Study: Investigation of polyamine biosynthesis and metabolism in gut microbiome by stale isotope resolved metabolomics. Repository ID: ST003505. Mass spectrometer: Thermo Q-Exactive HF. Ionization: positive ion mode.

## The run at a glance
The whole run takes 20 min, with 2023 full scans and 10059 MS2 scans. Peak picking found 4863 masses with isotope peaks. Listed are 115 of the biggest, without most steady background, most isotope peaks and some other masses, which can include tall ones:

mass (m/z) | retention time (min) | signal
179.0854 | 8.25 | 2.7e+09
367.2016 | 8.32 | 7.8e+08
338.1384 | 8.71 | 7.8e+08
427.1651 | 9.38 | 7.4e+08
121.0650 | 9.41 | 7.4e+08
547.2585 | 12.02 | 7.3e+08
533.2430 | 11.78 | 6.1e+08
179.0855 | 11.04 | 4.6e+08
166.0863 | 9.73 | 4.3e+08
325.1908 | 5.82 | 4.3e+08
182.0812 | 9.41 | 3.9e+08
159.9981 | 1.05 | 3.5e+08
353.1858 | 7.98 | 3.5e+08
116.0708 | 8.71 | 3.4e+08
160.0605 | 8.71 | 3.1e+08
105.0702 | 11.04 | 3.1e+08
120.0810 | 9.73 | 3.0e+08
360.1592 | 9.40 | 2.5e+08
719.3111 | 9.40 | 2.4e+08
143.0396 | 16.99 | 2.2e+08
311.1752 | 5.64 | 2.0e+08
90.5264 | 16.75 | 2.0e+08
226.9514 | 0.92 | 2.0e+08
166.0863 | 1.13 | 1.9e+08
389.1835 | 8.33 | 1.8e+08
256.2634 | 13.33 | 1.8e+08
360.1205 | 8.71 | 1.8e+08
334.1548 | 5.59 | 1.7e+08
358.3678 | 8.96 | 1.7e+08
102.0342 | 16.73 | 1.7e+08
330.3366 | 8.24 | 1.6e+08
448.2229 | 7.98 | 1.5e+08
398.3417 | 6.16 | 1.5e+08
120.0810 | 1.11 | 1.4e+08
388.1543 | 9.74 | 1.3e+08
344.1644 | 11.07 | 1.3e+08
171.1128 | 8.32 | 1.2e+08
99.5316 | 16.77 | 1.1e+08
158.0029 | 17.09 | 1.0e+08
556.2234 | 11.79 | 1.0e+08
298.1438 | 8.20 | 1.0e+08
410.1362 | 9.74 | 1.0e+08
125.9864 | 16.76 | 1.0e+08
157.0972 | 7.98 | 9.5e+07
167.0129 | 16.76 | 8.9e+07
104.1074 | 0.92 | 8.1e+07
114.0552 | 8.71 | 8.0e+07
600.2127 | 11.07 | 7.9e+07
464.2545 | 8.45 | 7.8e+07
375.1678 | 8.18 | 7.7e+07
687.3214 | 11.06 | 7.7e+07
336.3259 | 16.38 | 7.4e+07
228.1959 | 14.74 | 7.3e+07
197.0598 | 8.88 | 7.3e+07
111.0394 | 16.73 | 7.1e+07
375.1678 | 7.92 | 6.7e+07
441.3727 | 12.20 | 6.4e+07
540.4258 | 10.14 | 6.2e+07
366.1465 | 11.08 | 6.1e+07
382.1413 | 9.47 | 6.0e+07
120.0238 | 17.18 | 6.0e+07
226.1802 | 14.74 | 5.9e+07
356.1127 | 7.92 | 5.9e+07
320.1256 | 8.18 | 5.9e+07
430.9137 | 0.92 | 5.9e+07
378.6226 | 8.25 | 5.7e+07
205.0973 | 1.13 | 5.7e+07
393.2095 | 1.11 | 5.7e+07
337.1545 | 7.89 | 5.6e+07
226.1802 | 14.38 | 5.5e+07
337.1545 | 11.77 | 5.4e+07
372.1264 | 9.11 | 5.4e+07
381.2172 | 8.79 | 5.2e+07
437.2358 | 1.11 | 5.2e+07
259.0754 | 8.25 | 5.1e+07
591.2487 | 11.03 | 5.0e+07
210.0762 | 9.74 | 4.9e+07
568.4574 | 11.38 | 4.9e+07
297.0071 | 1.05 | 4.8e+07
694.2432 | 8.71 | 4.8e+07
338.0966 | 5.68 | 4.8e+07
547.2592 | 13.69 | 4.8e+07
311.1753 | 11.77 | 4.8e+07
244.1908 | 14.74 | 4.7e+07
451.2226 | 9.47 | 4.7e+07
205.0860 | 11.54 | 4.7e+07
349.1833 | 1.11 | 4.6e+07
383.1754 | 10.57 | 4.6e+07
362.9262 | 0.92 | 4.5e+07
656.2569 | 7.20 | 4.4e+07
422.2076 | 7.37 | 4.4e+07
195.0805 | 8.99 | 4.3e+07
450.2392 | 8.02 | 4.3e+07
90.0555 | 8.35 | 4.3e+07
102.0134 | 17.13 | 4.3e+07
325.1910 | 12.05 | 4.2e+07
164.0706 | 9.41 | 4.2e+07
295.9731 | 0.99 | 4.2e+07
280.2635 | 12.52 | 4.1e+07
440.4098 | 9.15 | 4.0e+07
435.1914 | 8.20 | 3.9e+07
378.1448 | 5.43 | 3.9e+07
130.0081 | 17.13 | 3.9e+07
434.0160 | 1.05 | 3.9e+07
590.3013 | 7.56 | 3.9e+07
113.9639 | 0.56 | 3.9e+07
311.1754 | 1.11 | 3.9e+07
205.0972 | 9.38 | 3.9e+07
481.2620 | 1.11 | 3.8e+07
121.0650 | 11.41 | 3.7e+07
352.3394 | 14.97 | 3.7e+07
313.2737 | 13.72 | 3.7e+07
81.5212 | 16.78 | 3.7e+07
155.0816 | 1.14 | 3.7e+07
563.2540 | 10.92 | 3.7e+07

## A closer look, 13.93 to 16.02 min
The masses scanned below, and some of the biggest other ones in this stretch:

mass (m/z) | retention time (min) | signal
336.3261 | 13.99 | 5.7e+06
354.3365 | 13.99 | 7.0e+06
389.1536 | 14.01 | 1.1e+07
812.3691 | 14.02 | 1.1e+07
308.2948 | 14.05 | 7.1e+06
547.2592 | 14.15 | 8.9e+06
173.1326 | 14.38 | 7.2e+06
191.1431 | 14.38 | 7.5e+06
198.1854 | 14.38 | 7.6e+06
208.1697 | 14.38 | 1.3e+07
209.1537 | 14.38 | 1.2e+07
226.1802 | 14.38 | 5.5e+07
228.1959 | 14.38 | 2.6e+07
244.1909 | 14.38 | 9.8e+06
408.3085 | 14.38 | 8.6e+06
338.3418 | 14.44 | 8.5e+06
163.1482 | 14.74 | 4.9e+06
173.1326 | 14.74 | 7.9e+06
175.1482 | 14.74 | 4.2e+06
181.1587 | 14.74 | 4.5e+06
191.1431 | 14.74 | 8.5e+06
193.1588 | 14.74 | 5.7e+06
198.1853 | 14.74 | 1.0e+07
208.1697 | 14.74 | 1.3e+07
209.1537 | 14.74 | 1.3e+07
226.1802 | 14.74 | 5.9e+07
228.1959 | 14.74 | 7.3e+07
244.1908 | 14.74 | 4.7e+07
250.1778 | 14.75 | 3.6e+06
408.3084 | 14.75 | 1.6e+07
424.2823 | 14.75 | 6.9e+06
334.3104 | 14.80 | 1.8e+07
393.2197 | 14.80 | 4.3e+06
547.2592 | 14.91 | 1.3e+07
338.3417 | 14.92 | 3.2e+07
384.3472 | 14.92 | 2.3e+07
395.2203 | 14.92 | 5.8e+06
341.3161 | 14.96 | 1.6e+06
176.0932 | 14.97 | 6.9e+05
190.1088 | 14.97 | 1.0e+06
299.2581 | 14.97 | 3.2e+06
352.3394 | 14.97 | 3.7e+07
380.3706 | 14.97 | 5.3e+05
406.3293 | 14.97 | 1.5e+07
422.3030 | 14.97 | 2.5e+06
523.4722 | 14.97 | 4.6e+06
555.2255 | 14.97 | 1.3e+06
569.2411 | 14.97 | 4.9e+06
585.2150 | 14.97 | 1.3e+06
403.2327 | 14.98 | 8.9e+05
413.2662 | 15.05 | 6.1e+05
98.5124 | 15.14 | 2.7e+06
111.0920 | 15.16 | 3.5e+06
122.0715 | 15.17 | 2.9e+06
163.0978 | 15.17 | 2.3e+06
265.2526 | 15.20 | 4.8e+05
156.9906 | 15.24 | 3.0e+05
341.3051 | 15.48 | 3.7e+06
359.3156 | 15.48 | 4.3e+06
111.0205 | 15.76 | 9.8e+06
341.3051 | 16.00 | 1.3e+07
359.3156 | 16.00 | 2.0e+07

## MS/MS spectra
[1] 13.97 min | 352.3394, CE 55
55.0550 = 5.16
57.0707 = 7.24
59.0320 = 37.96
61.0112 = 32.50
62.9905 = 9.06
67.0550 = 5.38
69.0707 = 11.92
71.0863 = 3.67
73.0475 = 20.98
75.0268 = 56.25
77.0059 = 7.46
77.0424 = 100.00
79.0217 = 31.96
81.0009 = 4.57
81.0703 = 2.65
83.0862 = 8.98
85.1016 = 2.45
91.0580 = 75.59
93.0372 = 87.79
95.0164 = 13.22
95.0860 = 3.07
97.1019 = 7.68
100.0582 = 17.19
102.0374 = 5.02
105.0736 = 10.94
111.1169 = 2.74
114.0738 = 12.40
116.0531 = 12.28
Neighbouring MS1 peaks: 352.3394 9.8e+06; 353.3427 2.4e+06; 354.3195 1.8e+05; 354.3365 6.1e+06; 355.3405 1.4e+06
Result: By mass alone: 97.1019 C7H13+, 83.0862 C6H11+. No formula scored well. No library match.

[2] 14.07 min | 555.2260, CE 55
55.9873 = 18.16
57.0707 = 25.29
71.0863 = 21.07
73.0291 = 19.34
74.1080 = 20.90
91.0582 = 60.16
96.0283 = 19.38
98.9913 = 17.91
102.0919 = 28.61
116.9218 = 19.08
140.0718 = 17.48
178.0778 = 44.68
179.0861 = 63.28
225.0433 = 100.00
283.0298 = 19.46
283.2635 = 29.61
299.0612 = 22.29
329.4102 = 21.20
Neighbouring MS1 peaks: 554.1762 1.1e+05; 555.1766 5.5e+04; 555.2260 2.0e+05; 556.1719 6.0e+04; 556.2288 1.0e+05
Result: Likely formula C34H32N2O4 ([M+Na]+, ion C34H32N2NaO4+). This ion alone may not settle the call. Confidence 0.87.

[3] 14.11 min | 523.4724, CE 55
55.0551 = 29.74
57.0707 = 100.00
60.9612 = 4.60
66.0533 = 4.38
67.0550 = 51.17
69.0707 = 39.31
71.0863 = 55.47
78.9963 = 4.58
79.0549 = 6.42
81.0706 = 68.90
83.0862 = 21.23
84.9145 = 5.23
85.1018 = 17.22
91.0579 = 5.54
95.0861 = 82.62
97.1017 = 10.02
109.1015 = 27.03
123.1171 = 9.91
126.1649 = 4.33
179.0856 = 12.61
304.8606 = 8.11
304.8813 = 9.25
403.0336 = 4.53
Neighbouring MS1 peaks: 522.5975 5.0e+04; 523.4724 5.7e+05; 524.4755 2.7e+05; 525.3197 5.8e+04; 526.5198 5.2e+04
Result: Peaks explained: 95.0861 C7H11+, 81.0706 C6H9+, 57.0707 C4H9+. Likely formula C33H64O5 ([M+H-H2O]+, ion C33H63O4+). Confidence 0.92.

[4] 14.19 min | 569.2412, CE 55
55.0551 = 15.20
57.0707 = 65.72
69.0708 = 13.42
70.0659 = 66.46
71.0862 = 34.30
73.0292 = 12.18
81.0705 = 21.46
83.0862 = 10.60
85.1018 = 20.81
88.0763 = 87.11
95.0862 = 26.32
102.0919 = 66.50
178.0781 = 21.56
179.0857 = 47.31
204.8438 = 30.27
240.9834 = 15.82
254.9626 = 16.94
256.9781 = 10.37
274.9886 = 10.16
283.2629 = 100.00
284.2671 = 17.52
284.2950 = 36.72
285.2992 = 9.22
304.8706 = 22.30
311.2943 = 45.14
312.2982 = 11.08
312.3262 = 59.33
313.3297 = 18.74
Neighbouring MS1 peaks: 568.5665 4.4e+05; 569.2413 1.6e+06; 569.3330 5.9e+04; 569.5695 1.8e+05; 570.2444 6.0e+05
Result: Likely formula C35H34N2O4 ([M+Na]+, ion C35H34N2NaO4+). This ion alone may not settle the call. Confidence 0.81.

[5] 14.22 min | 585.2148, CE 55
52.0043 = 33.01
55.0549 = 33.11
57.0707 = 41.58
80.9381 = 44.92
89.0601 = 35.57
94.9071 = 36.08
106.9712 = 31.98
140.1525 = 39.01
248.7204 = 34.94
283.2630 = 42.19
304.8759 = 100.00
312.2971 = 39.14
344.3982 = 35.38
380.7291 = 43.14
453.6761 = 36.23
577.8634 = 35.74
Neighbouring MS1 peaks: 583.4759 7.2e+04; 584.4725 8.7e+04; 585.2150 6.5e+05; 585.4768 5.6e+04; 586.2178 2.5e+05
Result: Tentative composition C35H34KN2O4+. This ion alone may not settle the call. Much of the strong signal is not assigned to this ion.

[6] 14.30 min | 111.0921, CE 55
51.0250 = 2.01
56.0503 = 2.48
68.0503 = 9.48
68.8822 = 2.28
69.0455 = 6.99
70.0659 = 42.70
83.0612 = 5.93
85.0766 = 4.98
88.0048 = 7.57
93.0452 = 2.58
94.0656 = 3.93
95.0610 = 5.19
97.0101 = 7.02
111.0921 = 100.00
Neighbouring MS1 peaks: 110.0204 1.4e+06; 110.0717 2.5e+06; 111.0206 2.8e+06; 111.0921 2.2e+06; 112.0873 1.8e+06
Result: Fragment formulas: 83.0612 C4H7N2+, 70.0659 C4H8N+, 69.0455 C3H5N2+, 68.0503 C4H6N+. The ion is C6H11N2+. Confidence 1.00.

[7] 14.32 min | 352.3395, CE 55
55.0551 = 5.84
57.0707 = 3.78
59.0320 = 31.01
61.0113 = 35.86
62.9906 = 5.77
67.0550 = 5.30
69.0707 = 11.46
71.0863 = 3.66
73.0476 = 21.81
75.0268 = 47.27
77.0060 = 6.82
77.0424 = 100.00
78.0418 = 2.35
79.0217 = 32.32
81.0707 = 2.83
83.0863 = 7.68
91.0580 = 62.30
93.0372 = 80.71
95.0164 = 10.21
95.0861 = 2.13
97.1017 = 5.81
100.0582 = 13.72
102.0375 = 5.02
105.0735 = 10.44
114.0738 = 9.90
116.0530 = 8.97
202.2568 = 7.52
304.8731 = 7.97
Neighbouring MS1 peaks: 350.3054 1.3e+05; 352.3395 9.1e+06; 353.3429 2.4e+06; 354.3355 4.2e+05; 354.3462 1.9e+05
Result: By mass alone: 97.1017 C7H13+, 83.0863 C6H11+. No formula scored well. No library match.

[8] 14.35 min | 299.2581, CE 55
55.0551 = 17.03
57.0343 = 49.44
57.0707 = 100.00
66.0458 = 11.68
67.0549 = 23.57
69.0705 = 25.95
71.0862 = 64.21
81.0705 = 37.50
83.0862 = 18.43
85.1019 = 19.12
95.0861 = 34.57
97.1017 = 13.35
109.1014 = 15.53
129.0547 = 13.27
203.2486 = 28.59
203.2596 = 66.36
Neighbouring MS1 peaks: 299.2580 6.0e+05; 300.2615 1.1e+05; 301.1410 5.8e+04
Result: Fragments: 95.0861 C7H11+, 81.0705 C6H9+, 71.0862 C5H11+, 69.0705 C5H9+, 57.0707 C4H9+, 57.0343 C3H5O+. A weak lead: MG 15:0, C18H36O4, [M+H-H2O]+. Confidence 0.50.

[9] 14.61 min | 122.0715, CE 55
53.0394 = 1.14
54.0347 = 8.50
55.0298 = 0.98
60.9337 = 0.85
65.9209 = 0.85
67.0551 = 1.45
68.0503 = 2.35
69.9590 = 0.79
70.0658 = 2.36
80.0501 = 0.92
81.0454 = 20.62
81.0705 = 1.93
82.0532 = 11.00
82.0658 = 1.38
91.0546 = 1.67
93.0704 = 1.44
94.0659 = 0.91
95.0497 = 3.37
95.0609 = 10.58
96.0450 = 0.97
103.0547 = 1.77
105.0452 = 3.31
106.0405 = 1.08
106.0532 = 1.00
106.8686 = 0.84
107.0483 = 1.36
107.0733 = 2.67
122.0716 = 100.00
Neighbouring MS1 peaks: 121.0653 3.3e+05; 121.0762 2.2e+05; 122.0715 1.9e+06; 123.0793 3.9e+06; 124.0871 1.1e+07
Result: The ion is C6H8N3+. Confidence 1.00.

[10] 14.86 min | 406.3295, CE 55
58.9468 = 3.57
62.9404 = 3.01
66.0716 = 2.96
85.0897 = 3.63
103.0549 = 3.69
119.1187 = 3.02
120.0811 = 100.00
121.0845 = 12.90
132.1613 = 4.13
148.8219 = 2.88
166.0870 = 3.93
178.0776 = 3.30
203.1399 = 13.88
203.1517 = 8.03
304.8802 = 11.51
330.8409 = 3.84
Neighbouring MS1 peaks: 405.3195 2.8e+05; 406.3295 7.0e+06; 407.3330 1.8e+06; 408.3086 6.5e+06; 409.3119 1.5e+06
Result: The ion is C23H45NNaO3+. This ion alone may not settle the call. Confidence 0.98.

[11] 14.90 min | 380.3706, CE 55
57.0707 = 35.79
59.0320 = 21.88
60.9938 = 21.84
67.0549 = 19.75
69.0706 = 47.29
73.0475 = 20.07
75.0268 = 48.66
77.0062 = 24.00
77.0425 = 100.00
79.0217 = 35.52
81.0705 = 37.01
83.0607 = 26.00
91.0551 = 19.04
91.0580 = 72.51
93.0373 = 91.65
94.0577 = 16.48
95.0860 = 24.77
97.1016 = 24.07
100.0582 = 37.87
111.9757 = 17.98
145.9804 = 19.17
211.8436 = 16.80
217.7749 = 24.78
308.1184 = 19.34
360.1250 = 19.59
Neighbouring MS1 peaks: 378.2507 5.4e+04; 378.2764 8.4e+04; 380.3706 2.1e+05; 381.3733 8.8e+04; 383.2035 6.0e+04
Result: By mass alone: 97.1016 C7H13+, 95.0860 C7H11+, 83.0607 C4H7N2+, 81.0705 C6H9+, 67.0549 C5H7+. No formula scored well. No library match.

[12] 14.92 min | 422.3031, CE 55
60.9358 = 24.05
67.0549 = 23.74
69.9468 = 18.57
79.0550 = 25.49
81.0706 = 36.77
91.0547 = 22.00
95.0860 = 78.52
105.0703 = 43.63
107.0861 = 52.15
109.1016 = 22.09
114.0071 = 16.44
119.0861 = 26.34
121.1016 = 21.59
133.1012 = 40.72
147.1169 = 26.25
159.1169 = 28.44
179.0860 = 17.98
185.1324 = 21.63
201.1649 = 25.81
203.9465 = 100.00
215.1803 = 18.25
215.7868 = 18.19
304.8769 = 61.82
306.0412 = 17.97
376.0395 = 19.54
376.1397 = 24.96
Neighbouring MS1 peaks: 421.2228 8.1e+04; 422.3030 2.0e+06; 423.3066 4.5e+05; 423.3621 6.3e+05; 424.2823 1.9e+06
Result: Elutes with scan 10, and together they fit one molecule, C23H45NO3, as [M+Na]+ there and [M+K]+ here. The ion is then C23H45KNO3+.

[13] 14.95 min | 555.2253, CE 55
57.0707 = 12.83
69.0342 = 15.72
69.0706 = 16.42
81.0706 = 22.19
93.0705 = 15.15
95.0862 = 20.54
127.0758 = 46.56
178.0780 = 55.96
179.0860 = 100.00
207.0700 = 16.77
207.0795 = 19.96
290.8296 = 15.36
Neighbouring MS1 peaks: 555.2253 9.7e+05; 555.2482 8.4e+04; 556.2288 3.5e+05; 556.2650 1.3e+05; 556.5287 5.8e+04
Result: Likely formula C34H32N2O4 ([M+Na]+, ion C34H32N2NaO4+). This ion alone may not settle the call. Confidence 0.87.

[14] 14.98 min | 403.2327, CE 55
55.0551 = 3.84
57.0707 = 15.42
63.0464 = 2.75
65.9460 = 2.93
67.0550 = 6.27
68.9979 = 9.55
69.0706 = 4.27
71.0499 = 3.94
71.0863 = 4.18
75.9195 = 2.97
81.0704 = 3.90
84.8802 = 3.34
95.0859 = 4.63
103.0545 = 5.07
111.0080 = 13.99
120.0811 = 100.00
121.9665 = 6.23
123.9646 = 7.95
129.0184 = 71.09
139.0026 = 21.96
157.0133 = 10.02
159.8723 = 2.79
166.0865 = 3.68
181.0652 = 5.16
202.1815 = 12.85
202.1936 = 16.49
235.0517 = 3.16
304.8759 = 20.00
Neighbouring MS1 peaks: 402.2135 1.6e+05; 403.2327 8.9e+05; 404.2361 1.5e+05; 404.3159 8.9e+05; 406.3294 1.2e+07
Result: By mass alone: 129.0184 C5H5O4+, 120.0811 C8H10N+, 111.0080 C5H3O3+, 103.0545 C8H7+. Often a marker: 120.0811 (phenylalanine immonium); isomers are possible. No formula scored well. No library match.

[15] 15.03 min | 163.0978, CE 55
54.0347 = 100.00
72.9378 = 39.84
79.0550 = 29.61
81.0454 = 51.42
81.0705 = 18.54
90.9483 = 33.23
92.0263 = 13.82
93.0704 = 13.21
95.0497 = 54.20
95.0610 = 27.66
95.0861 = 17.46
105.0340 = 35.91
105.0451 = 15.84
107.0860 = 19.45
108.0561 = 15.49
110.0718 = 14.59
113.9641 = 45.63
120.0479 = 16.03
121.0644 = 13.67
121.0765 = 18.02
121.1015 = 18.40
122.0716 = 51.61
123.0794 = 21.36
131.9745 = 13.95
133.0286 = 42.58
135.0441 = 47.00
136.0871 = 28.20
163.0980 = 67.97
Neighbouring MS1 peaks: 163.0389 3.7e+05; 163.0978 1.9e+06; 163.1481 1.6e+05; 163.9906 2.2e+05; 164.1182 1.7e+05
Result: Mass differences fit HCN to 136.0871. Peaks explained: 136.0871 C7H10N3+, 122.0716 C6H8N3+, 95.0610 C5H7N2+, 81.0454 C4H5N2+, 79.0550 C6H7+, 54.0347 C3H4N+. Tentative composition C8H11N4+. Confidence 0.63.

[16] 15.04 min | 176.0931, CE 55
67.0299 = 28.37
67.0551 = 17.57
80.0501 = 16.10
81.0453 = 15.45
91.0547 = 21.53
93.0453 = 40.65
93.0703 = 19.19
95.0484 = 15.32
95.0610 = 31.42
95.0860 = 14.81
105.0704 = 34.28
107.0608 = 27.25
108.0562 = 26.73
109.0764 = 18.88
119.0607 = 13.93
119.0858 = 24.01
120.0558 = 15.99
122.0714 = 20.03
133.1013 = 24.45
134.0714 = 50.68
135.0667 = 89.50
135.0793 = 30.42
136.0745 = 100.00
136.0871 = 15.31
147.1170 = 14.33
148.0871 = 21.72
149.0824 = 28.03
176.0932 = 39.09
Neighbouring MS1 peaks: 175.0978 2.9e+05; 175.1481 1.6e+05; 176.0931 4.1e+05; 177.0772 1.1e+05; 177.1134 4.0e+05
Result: Fragments: 149.0824 C7H9N4+, 135.0667 C6H7N4+, 134.0714 C7H8N3+, 95.0610 C5H7N2+, 93.0453 C5H5N2+, 67.0299 C3H3N2+. The ion is C8H10N5+. Confidence 0.99.

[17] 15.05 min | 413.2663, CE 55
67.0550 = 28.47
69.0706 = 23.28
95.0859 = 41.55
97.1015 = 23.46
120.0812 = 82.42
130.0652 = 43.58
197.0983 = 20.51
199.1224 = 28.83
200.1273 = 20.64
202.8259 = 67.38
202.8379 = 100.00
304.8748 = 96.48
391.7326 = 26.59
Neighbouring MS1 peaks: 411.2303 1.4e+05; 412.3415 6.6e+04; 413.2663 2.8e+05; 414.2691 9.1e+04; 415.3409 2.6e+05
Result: By mass alone: 130.0652 C9H8N+, 120.0812 C8H10N+, 97.1015 C7H13+, 95.0859 C7H11+. Often a marker: 130.0652 (indole methylene), 120.0812 (phenylalanine immonium); isomers are possible. No formula scored well. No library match.

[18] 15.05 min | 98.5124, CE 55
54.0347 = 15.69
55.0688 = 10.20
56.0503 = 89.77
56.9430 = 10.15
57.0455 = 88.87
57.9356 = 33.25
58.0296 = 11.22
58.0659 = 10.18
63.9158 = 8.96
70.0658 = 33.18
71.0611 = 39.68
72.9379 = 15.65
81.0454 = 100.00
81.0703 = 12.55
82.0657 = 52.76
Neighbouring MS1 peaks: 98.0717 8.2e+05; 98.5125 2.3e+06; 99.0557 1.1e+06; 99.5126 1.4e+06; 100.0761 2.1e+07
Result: No formula scored well. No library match. The spectrum may be mixed.

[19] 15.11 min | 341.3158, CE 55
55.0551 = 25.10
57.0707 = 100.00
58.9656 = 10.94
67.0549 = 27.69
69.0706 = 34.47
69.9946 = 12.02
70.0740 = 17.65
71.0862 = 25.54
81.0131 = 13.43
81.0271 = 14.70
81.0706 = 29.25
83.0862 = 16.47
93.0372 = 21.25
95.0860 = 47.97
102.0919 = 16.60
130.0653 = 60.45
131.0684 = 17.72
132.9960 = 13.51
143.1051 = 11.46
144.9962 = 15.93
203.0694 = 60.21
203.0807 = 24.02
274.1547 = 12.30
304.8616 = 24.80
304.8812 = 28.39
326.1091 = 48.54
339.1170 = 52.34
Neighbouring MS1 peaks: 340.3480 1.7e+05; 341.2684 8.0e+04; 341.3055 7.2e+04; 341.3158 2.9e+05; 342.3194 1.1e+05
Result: By mass alone: 130.0653 C9H8N+, 95.0860 C7H11+, 81.0706 C6H9+, 69.0706 C5H9+, 67.0549 C5H7+. Often a marker: 130.0653 (indole methylene); isomers are possible. No formula scored well. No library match.

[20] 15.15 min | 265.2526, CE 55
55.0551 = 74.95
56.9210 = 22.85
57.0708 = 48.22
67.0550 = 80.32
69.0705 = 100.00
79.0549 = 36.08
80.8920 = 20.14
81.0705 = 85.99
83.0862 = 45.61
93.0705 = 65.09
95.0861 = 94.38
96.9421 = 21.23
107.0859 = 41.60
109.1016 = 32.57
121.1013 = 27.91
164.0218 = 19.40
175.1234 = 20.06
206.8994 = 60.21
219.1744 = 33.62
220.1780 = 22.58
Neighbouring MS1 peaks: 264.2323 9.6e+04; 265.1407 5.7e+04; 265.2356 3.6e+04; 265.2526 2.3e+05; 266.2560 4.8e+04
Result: The ion is C18H33O+. Confidence 1.00.

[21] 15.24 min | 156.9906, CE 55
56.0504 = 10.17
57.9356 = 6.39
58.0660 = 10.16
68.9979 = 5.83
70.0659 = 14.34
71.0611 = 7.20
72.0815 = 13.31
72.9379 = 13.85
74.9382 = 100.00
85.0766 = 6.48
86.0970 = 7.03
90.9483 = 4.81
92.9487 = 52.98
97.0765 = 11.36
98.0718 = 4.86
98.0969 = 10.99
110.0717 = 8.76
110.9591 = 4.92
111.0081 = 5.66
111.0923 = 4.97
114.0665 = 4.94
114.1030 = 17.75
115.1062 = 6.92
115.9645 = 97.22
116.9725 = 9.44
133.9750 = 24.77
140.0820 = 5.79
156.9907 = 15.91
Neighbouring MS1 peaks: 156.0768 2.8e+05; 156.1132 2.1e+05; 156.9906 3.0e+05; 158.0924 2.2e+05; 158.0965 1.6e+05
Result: No formula scored well. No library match.

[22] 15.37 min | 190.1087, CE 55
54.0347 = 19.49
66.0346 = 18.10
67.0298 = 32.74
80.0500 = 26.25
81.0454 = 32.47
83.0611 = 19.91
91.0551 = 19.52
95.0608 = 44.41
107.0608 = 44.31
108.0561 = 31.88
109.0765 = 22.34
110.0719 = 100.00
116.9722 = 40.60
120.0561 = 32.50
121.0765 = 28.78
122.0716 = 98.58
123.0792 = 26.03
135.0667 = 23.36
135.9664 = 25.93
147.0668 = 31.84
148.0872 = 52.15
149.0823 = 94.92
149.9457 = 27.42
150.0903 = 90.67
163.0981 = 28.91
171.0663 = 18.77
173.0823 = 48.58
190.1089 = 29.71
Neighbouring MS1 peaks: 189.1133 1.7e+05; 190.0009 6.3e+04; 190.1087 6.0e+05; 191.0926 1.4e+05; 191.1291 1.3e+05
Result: Peaks explained: 149.0823 C7H9N4+, 122.0716 C6H8N3+, 110.0719 C5H8N3+. The ion is C9H12N5+. Confidence 0.97.

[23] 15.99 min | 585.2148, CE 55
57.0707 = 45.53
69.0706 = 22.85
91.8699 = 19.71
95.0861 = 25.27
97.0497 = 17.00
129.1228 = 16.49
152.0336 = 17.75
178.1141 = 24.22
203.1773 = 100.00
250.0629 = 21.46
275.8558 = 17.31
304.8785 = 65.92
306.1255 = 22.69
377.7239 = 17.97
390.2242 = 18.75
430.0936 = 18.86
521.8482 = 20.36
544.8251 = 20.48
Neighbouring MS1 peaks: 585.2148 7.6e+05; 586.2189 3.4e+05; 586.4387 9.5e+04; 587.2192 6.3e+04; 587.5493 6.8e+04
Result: Tentative composition C35H34KN2O4+. This ion alone may not settle the call.

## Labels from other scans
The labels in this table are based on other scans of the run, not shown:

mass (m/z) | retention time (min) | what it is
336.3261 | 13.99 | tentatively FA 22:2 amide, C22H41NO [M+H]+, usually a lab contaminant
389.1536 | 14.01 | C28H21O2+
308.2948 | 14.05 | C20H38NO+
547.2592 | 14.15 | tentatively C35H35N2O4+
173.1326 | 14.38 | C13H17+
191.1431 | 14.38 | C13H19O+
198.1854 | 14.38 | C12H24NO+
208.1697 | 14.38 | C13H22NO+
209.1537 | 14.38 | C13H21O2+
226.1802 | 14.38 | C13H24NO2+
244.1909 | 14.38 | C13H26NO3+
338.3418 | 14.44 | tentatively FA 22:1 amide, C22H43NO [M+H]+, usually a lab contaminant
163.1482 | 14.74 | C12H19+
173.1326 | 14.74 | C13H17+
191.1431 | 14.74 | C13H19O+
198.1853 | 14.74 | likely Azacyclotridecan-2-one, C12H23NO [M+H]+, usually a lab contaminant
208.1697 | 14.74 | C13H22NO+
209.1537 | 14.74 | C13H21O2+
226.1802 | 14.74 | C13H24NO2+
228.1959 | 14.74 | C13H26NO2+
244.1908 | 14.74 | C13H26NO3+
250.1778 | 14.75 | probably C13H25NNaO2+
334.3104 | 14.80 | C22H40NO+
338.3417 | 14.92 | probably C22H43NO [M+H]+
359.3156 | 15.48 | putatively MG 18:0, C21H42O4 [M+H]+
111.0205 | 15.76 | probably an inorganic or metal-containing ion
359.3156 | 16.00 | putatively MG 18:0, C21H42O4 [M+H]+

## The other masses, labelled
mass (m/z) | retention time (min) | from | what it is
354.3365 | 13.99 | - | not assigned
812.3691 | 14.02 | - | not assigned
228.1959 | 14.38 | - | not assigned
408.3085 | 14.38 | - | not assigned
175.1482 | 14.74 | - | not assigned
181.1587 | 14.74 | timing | probably [M+H-NH3]+ of the molecule that gives 198.1853 (likely Azacyclotridecan-2-one), usually a lab contaminant
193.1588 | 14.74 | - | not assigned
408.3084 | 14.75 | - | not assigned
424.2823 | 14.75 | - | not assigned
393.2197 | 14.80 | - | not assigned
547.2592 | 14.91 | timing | probably [M+H]+ of the molecule that gives 569.2411 (C35H34N2O4)
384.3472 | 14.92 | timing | probably [M+H]+ of the molecule that gives 406.3293 (C23H45NO3)
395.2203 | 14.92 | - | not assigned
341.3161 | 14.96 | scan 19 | not assigned
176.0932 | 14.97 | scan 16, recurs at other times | C8H10N5+ (perhaps background, or a peak's tail)
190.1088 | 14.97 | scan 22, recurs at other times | C9H12N5+ (perhaps background, or a peak's tail)
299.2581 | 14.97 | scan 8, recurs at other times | tentatively MG 15:0, C18H36O4 [M+H-H2O]+ (perhaps background, or a peak's tail)
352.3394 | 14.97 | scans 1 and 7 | not assigned
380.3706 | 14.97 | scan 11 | not assigned
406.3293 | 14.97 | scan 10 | probably C23H45NNaO3+, which with 384.3472 and 422.3030 fits [M+Na]+ of C23H45NO3
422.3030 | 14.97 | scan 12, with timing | probably [M+K]+ of the molecule that gives 406.3293 (C23H45NO3)
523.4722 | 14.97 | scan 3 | probably C33H64O5 [M+H-H2O]+
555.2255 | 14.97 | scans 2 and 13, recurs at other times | probably C34H32N2O4 [M+Na]+ (perhaps background, or a peak's tail)
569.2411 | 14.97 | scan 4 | probably C35H34N2O4 [M+Na]+
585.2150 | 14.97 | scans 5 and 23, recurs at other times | tentatively C35H34KN2O4+ (the spectrum may be mixed) (perhaps background, or a peak's tail)
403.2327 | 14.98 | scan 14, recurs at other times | not assigned (perhaps background, or a peak's tail)
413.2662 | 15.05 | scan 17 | not assigned
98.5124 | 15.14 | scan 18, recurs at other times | not assigned (perhaps background, or a peak's tail)
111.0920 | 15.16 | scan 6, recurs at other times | C6H11N2+ (perhaps background, or a peak's tail)
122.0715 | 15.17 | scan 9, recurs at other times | C6H8N3+ (perhaps background, or a peak's tail)
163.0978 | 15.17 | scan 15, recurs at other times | tentatively C8H11N4+ (perhaps background, or a peak's tail)
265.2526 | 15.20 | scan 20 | C18H33O+
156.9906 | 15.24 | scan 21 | not assigned
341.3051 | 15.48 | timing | probably [M+H-H2O]+ of the molecule that gives 359.3156 (putatively MG 18:0)
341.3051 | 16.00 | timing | probably [M+H-H2O]+ of the molecule that gives 359.3156 (putatively MG 18:0)

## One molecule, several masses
- At 14.74 min, 2 masses probably come from one molecule, likely Azacyclotridecan-2-one (C12H23NO), usually a lab contaminant: 198.1853 [M+H]+ and 181.1587 [M+H-NH3]+.
- At 14.97 min, 2 masses probably come from one molecule, C35H34N2O4: 569.2411 [M+Na]+ and 547.2592 [M+H]+.
- At 14.97 min, 3 masses probably come from one molecule, C23H45NO3: 406.3293 [M+Na]+, 384.3472 [M+H]+ and 422.3030 [M+K]+.
- At 15.48 min, 2 masses probably come from one molecule, putatively MG 18:0 (C21H42O4): 359.3156 [M+H]+ and 341.3051 [M+H-H2O]+.
- At 16.00 min, 2 masses probably come from one molecule, putatively MG 18:0 (C21H42O4): 359.3156 [M+H]+ and 341.3051 [M+H-H2O]+.